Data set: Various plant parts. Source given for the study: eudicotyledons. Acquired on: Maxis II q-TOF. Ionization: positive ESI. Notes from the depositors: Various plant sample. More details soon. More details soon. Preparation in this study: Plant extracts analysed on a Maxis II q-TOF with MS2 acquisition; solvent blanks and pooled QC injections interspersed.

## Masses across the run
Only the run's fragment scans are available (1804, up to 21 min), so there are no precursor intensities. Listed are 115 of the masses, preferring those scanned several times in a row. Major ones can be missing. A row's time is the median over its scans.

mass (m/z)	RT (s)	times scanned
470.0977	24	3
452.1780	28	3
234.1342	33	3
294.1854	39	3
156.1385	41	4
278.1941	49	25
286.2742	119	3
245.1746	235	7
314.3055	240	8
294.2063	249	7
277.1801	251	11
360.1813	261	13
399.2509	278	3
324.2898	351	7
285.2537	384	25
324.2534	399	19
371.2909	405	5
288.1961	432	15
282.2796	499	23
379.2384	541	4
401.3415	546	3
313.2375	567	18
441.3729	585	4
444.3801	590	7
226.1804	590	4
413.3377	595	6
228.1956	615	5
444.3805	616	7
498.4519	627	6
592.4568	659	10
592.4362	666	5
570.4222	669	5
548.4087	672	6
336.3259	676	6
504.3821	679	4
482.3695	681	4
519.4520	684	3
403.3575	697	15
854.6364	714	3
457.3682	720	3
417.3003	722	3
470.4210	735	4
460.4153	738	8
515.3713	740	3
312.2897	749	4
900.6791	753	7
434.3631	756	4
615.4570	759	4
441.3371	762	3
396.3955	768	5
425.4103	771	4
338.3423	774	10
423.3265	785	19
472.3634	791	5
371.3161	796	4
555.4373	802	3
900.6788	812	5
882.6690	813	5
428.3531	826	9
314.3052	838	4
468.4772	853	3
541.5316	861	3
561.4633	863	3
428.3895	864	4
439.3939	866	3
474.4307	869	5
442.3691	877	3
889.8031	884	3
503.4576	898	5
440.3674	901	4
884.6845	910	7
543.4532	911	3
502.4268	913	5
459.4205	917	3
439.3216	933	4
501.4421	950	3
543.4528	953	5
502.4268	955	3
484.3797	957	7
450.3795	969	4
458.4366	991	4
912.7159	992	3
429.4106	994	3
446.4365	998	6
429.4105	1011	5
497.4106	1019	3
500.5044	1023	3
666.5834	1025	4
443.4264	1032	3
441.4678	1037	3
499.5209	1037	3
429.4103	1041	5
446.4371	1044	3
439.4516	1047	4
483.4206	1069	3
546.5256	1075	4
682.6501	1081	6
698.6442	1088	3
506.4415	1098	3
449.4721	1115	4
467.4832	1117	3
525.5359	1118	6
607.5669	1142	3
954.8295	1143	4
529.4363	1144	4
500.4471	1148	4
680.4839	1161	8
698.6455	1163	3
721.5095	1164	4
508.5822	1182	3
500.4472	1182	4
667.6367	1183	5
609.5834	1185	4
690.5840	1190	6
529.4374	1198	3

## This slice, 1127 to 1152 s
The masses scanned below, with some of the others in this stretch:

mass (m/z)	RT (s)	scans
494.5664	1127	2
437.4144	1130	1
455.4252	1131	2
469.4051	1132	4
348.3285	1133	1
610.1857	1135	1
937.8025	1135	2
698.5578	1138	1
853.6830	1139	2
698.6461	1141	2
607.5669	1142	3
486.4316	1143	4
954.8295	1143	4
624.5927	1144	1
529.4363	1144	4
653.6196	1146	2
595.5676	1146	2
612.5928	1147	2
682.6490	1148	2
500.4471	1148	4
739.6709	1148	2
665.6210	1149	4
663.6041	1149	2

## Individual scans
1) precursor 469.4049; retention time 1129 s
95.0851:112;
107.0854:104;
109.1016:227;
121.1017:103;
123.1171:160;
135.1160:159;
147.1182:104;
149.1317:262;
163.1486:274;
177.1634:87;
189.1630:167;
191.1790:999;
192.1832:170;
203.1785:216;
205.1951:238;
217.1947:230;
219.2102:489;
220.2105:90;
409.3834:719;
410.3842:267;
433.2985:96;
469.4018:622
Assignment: The ion is C32H53O2+. Estimated probability 0.99. Likely class: Prenol lipids.
Fragment ions: 469.4018: precursor; 409.3834: C30H49+ loss of C2H4O2; 219.2102: C16H27+; 217.1947: C16H25+; 205.1951: C15H25+; 203.1785: C15H23+; 189.1630: C14H21+; 177.1634: C13H21+; 109.1016: C8H13+; 107.0854: C8H11+; 95.0851: C7H11+

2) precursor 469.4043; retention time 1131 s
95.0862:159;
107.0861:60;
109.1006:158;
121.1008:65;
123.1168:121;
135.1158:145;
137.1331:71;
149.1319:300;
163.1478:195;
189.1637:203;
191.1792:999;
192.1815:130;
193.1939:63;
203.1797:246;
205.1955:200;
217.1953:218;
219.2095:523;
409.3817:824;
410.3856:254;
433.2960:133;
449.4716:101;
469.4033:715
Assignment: The ion is C32H53O2+. Estimated probability 0.99.
Fragment ions: 469.4033: precursor; 409.3817: C30H49+ loss of C2H4O2; 219.2095: C16H27+; 217.1953: C16H25+; 205.1955: C15H25+; 203.1797: C15H23+; 193.1939: C14H25+; 189.1637: C14H21+; 109.1006: C8H13+; 107.0861: C8H11+; 95.0862: C7H11+

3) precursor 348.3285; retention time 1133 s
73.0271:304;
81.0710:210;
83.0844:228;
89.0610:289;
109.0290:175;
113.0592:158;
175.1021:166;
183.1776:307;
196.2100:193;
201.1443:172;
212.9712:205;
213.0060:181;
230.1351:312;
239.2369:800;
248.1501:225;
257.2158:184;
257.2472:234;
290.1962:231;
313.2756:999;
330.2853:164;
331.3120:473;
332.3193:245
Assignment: Small ions: 109.0290 C6H5O2+.

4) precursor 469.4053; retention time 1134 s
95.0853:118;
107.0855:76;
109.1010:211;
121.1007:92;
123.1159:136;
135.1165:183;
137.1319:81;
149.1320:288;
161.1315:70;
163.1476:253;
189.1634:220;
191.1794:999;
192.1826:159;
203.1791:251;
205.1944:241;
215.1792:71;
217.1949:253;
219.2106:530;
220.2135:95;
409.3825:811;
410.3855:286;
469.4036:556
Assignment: The ion is C32H53O2+. Estimated probability 0.99. Likely class: Prenol lipids.
Fragment ions: 469.4036: precursor; 409.3825: C30H49+ loss of C2H4O2; 219.2106: C16H27+; 217.1949: C16H25+; 215.1792: C16H23+; 205.1944: C15H25+; 203.1791: C15H23+; 189.1634: C14H21+; 161.1315: C12H17+; 109.1010: C8H13+; 107.0855: C8H11+; 95.0853: C7H11+

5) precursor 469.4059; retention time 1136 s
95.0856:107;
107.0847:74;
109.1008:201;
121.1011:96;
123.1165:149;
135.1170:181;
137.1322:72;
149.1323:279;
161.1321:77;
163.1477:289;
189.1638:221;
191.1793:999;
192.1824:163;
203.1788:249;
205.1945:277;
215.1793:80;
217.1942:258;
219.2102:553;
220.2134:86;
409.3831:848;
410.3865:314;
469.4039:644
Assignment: The ion is C32H53O2+. Estimated probability 0.99. Likely class: Prenol lipids.
Fragment ions: 469.4039: precursor; 409.3831: C30H49+ loss of C2H4O2; 219.2102: C16H27+; 217.1942: C16H25+; 215.1793: C16H23+; 205.1945: C15H25+; 203.1788: C15H23+; 189.1638: C14H21+; 161.1321: C12H17+; 109.1008: C8H13+; 107.0847: C8H11+; 95.0856: C7H11+

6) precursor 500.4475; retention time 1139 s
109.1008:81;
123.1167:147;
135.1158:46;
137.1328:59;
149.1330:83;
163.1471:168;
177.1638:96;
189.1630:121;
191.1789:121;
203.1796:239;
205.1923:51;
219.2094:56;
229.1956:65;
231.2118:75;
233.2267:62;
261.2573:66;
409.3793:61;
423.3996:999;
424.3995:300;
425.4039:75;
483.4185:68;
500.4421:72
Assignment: Likely formula C33H54O2 ([M+NH4]+, ion C33H58NO2+). Estimated probability 0.93.
Fragment ions: 500.4421: precursor; 483.4185: C33H55O2+ loss of NH3; 423.3996: C31H51+ loss of C2H7NO2; 261.2573: C19H33+; 233.2267: C17H29+; 229.1956: C17H25+; 219.2094: C16H27+; 203.1796: C15H23+; 189.1630: C14H21+; 177.1638: C13H21+; 109.1008: C8H13+

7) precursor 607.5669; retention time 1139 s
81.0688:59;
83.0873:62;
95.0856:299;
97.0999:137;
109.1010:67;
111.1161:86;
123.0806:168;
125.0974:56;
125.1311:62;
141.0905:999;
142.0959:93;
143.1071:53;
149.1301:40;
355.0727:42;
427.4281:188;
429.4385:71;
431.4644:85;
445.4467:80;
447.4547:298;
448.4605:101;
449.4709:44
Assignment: The ion is C39H75O4+. Estimated probability 0.97.
Fragment ions: 449.4709: C31H61O+; 447.4547: C31H59O+; 143.1071: C8H15O2+; 141.0905: C8H13O2+; 123.0806: C8H11O+; 111.1161: C8H15+; 109.1010: C8H13+; 95.0856: C7H11+; 81.0688: C6H9+

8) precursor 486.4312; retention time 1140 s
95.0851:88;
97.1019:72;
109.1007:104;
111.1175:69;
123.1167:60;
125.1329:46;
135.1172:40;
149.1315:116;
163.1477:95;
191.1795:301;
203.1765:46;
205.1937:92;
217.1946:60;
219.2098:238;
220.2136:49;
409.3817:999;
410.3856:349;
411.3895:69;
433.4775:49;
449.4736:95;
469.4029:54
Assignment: Likely formula C32H52O2 ([M+NH4]+, ion C32H56NO2+). Estimated probability 0.91.
Fragment ions: 469.4029: C32H53O2+ loss of NH3; 409.3817: C30H49+ loss of C2H7NO2; 219.2098: C16H27+; 217.1946: C16H25+; 205.1937: C15H25+; 125.1329: C9H17+; 111.1175: C8H15+; 109.1007: C8H13+; 97.1019: C7H13+; 95.0851: C7H11+
Structure candidates for C32H52O2 [M+NH4]+, most likely first: lupeol acetate, C=C(C)C1CCC2(C)CCC3(C)C(CCC4C5(C)CCC(OC(C)=O)C(C)(C)C5CCC43C)C12 (18%); taraxasterol acetate, C=C1CCC2(C)CCC3(C)C(CCC4C5(C)CCC(OC(C)=O)C(C)(C)C5CCC43C)C2C1C (12%); Germanicol acetate, CC(=O)OC1CCC2(C)C(CCC3(C)C2CCC2C4=CC(C)(C)CCC4(C)CCC23C)C1(C)C (9%); other (61%)

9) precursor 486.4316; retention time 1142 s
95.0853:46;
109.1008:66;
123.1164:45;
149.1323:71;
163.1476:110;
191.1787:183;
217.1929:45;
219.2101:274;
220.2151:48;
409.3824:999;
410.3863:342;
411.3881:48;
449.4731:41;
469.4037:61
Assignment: Likely formula C32H52O2 ([M+NH4]+, ion C32H56NO2+). Estimated probability 0.92.
Fragment ions: 469.4037: C32H53O2+ loss of NH3; 409.3824: C30H49+ loss of C2H7NO2; 219.2101: C16H27+; 109.1008: C8H13+; 95.0853: C7H11+
Structure candidates for C32H52O2 [M+NH4]+, most likely first: lupeol acetate, C=C(C)C1CCC2(C)CCC3(C)C(CCC4C5(C)CCC(OC(C)=O)C(C)(C)C5CCC43C)C12 (19%); taraxasterol acetate, C=C1CCC2(C)CCC3(C)C(CCC4C5(C)CCC(OC(C)=O)C(C)(C)C5CCC43C)C2C1C (12%); Germanicol acetate, CC(=O)OC1CCC2(C)C(CCC3(C)C2CCC2C4=CC(C)(C)CCC4(C)CCC23C)C1(C)C (9%); other (60%)

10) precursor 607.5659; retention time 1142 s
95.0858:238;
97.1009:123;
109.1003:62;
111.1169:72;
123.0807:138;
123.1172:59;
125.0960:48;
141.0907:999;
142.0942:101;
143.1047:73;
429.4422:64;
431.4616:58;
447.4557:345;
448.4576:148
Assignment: The ion is C39H75O4+. Estimated probability 0.97.
Fragment ions: 447.4557: C31H59O+; 431.4616: C31H59+; 141.0907: C8H13O2+; 125.0960: C8H13O+; 123.0807: C8H11O+; 111.1169: C8H15+; 109.1003: C8H13+; 97.1009: C7H13+; 95.0858: C7H11+

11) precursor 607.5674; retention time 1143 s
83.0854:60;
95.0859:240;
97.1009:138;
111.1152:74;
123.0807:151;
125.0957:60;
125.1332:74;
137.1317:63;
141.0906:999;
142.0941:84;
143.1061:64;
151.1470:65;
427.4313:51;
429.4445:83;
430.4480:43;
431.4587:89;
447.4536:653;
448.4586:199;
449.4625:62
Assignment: The ion is C39H75O4+. Estimated probability 0.97.
Fragment ions: 447.4536: C31H59O+; 431.4587: C31H59+; 429.4445: C31H57+; 151.1470: C11H19+; 143.1061: C8H15O2+; 141.0906: C8H13O2+; 125.1332: C9H17+; 125.0957: C8H13O+; 123.0807: C8H11O+; 97.1009: C7H13+; 95.0859: C7H11+; 83.0854: C6H11+

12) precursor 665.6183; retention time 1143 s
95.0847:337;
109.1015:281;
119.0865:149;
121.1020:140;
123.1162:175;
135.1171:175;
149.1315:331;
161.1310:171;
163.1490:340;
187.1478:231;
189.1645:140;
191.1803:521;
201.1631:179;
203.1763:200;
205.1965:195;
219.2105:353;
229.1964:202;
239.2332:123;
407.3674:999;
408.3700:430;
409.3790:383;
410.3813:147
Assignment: Small ions: 109.1015 C8H13+, 95.0847 C7H11+.

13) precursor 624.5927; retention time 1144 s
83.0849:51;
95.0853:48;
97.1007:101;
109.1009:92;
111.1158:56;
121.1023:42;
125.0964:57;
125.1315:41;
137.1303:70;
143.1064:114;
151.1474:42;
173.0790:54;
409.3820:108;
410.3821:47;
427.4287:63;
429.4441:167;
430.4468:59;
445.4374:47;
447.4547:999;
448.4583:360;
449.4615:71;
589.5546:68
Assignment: Tentatively 7-[(Z)-hexacos-15-enoyl]oxytridecanoic acid, CCCCCCCCCCC=CCCCCCCCCCCCCCC(=O)OC(CCCCCC)CCCCCC(=O)O or a related isomer (C39H74O4, [M+NH4]+). Estimated probability 0.51.
Fragment ions: 589.5546: C39H73O3+ loss of H2O + NH3; 447.4547: C31H59O+; 151.1474: C11H19+; 143.1064: C8H15O2+; 125.1315: C9H17+; 125.0964: C8H13O+; 111.1158: C8H15+; 109.1009: C8H13+; 97.1007: C7H13+; 95.0853: C7H11+; 83.0849: C6H11+

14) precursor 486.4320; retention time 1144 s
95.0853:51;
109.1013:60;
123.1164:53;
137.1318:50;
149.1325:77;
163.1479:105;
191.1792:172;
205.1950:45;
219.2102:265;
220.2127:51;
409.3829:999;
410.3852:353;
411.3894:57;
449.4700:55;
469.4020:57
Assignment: Likely formula C32H52O2 ([M+NH4]+, ion C32H56NO2+). Estimated probability 0.93. Likely class: Prenol lipids.
Fragment ions: 469.4020: C32H53O2+ loss of NH3; 409.3829: C30H49+ loss of C2H7NO2; 219.2102: C16H27+; 205.1950: C15H25+; 109.1013: C8H13+; 95.0853: C7H11+
Structure candidates for C32H52O2 [M+NH4]+, most likely first: lupeol acetate, C=C(C)C1CCC2(C)CCC3(C)C(CCC4C5(C)CCC(OC(C)=O)C(C)(C)C5CCC43C)C12 (19%); taraxasterol acetate, C=C1CCC2(C)CCC3(C)C(CCC4C5(C)CCC(OC(C)=O)C(C)(C)C5CCC43C)C2C1C (12%); Germanicol acetate, CC(=O)OC1CCC2(C)C(CCC3(C)C2CCC2C4=CC(C)(C)CCC4(C)CCC23C)C1(C)C (9%); other (60%)

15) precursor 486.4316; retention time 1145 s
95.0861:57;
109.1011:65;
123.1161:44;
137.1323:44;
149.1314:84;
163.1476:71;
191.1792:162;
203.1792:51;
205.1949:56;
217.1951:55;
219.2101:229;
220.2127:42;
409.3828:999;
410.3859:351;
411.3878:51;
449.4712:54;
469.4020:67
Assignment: Likely formula C32H52O2 ([M+NH4]+, ion C32H56NO2+). Estimated probability 0.93. Likely class: Prenol lipids.
Fragment ions: 469.4020: C32H53O2+ loss of NH3; 409.3828: C30H49+ loss of C2H7NO2; 219.2101: C16H27+; 217.1951: C16H25+; 205.1949: C15H25+; 203.1792: C15H23+; 109.1011: C8H13+; 95.0861: C7H11+
Structure candidates for C32H52O2 [M+NH4]+, most likely first: lupeol acetate, C=C(C)C1CCC2(C)CCC3(C)C(CCC4C5(C)CCC(OC(C)=O)C(C)(C)C5CCC43C)C12 (19%); taraxasterol acetate, C=C1CCC2(C)CCC3(C)C(CCC4C5(C)CCC(OC(C)=O)C(C)(C)C5CCC43C)C2C1C (12%); Germanicol acetate, CC(=O)OC1CCC2(C)C(CCC3(C)C2CCC2C4=CC(C)(C)CCC4(C)CCC23C)C1(C)C (9%); other (60%)

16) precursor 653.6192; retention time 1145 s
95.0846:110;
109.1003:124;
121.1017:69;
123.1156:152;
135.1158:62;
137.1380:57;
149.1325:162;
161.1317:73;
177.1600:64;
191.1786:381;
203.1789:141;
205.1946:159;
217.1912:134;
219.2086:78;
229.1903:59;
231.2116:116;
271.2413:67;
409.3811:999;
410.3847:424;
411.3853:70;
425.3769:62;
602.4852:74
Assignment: Ranked ion formulas (unconfirmed): C40H81N2O4+ 0.40. Small ions: 161.1317 C12H17+, 109.1003 C8H13+, 95.0846 C7H11+.

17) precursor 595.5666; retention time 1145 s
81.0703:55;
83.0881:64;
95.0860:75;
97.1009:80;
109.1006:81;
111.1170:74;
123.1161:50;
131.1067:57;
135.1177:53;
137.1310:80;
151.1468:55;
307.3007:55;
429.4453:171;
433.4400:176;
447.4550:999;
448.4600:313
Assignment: The ion is C38H75O4+. Estimated probability 0.98.
Fragment ions: 447.4550: C31H59O+; 433.4400: C30H57O+; 307.3007: C21H39O+; 131.1067: C7H15O2+; 111.1170: C8H15+; 109.1006: C8H13+; 97.1009: C7H13+; 95.0860: C7H11+; 81.0703: C6H9+

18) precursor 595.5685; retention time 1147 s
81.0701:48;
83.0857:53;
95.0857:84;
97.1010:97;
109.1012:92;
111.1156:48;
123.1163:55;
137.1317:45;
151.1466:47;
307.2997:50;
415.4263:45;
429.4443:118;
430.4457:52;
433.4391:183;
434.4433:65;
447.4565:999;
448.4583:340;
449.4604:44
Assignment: The ion is C38H75O4+. Estimated probability 0.98.
Fragment ions: 447.4565: C31H59O+; 433.4391: C30H57O+; 307.2997: C21H39O+; 109.1012: C8H13+; 97.1010: C7H13+; 95.0857: C7H11+; 83.0857: C6H11+; 81.0701: C6H9+

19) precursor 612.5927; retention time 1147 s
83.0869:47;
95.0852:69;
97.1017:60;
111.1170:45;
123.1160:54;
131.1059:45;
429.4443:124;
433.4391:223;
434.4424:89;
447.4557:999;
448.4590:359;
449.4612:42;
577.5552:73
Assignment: Tentative composition C38H78NO4+. Much of the strong signal is not assigned to this ion.

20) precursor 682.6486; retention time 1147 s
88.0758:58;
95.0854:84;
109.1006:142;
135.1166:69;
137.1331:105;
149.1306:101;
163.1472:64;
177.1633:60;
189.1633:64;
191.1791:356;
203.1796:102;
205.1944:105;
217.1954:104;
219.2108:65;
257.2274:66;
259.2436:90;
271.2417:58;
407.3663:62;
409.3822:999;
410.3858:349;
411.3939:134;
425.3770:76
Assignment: Likely formula C46H80O2 ([M+NH4]+, ion C46H84NO2+). Estimated probability 0.93.
Fragment ions: 425.3770: C30H49O+; 409.3822: C30H49+; 271.2417: C20H31+; 257.2274: C19H29+; 219.2108: C16H27+; 217.1954: C16H25+; 205.1944: C15H25+; 203.1796: C15H23+; 189.1633: C14H21+; 177.1633: C13H21+; 109.1006: C8H13+; 95.0854: C7H11+

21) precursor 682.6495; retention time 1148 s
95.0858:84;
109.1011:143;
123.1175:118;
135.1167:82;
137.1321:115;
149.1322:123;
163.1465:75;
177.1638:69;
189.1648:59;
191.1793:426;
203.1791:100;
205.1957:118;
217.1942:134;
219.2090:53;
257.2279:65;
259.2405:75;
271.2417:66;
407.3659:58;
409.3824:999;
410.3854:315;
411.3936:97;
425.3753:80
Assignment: Likely formula C46H80O2 ([M+NH4]+, ion C46H84NO2+). Estimated probability 0.93.
Fragment ions: 425.3753: C30H49O+; 409.3824: C30H49+; 271.2417: C20H31+; 259.2405: C19H31+; 217.1942: C16H25+; 205.1957: C15H25+; 203.1791: C15H23+; 177.1638: C13H21+; 109.1011: C8H13+; 95.0858: C7H11+

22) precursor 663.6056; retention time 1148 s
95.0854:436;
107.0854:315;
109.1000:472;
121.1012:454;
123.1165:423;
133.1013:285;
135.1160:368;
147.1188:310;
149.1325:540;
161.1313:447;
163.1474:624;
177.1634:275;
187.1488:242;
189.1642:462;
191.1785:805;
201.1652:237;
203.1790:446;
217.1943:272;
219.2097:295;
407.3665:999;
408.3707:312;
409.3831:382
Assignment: Likely formula C46H78O2 ([M+H]+, ion C46H79O2+). Estimated probability 0.90.
Fragment ions: 409.3831: C30H49+; 407.3665: C30H47+; 219.2097: C16H27+; 217.1943: C16H25+; 203.1790: C15H23+; 189.1642: C14H21+; 187.1488: C14H19+; 177.1634: C13H21+; 161.1313: C12H17+; 133.1013: C10H13+; 107.0854: C8H11+; 95.0854: C7H11+
Structure candidates for C46H78O2 [M+H]+, most likely first: C=C(C)C1CCC2(C)CCC3(C)C(CCC4C5(C)CCC(OC(=O)CCCCCCCC=CCCCCCC)C(C)(C)C5CCC43C)C12 (in silico) (6%); CCCCCCC=CCCCCCCCC(=O)OC1CCC2(C)C(CCC3(C)C2CCC2C4=CC(C)(C)CCC4(C)CCC23C)C1(C)C (in silico) (5%); other (89%)

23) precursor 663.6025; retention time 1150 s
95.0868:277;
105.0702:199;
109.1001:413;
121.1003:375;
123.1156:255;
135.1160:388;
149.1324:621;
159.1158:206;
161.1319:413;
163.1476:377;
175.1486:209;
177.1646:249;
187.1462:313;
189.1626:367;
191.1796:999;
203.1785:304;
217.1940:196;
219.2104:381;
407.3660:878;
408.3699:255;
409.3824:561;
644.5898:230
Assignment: Likely formula C46H78O2 ([M+H]+, ion C46H79O2+). Estimated probability 0.91.
Fragment ions: 644.5898: C46H76O+•; 409.3824: C30H49+; 407.3660: C30H47+; 219.2104: C16H27+; 217.1940: C16H25+; 203.1785: C15H23+; 189.1626: C14H21+; 175.1486: C13H19+; 161.1319: C12H17+; 159.1158: C12H15+; 109.1001: C8H13+; 105.0702: C8H9+
Structure candidates for C46H78O2 [M+H]+, most likely first: C=C(C)C1CCC2(C)CCC3(C)C(CCC4C5(C)CCC(OC(=O)CCCCCCCC=CCCCCCC)C(C)(C)C5CCC43C)C12 (in silico) (6%); CCCCCCC=CCCCCCCCC(=O)OC1CCC2(C)C(CCC3(C)C2CCC2C4=CC(C)(C)CCC4(C)CCC23C)C1(C)C (in silico) (5%); other (89%)

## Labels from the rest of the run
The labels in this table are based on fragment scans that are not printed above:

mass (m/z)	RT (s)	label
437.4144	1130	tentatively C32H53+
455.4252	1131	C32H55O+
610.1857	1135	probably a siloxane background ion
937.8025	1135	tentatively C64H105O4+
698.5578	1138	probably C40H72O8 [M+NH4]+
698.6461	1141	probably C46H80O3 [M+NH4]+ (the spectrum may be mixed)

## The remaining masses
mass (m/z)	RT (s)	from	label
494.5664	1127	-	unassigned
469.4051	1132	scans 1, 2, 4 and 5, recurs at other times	C32H53O2+ (perhaps background, or a peak's tail)
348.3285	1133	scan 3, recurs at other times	unassigned (perhaps background, or a peak's tail)
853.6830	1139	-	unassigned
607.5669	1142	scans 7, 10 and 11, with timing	probably [M+H]+ of the molecule that gives 624.5927 (tentatively 7-[(Z)-hexacos-15-enoyl]oxytridecanoic acid or an isomer)
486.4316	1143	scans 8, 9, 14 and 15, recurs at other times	probably C32H52O2 [M+NH4]+ (perhaps background, or a peak's tail)
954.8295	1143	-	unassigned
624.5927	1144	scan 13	tentatively 7-[(Z)-hexacos-15-enoyl]oxytridecanoic acid or an isomer, C39H74O4 [M+NH4]+
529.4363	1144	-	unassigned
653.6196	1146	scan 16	unassigned
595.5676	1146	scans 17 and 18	C38H75O4+
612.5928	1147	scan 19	tentatively C38H78NO4+ (the spectrum may be mixed)
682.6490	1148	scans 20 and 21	probably C46H80O2 [M+NH4]+
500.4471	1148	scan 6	probably C33H54O2 [M+NH4]+
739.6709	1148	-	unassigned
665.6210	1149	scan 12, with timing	probably [M+H]+ of the molecule that gives 682.6490 (C46H80O2)
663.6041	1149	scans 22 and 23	probably C46H78O2 [M+H]+

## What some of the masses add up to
- At 1144 s, 2 masses probably come from one molecule, tentatively 7-[(Z)-hexacos-15-enoyl]oxytridecanoic acid or an isomer (C39H74O4): 624.5927 [M+NH4]+ and 607.5669 [M+H]+.
- At 1148 s, 2 masses probably come from one molecule, C46H80O2: 682.6490 [M+NH4]+ and 665.6210 [M+H]+.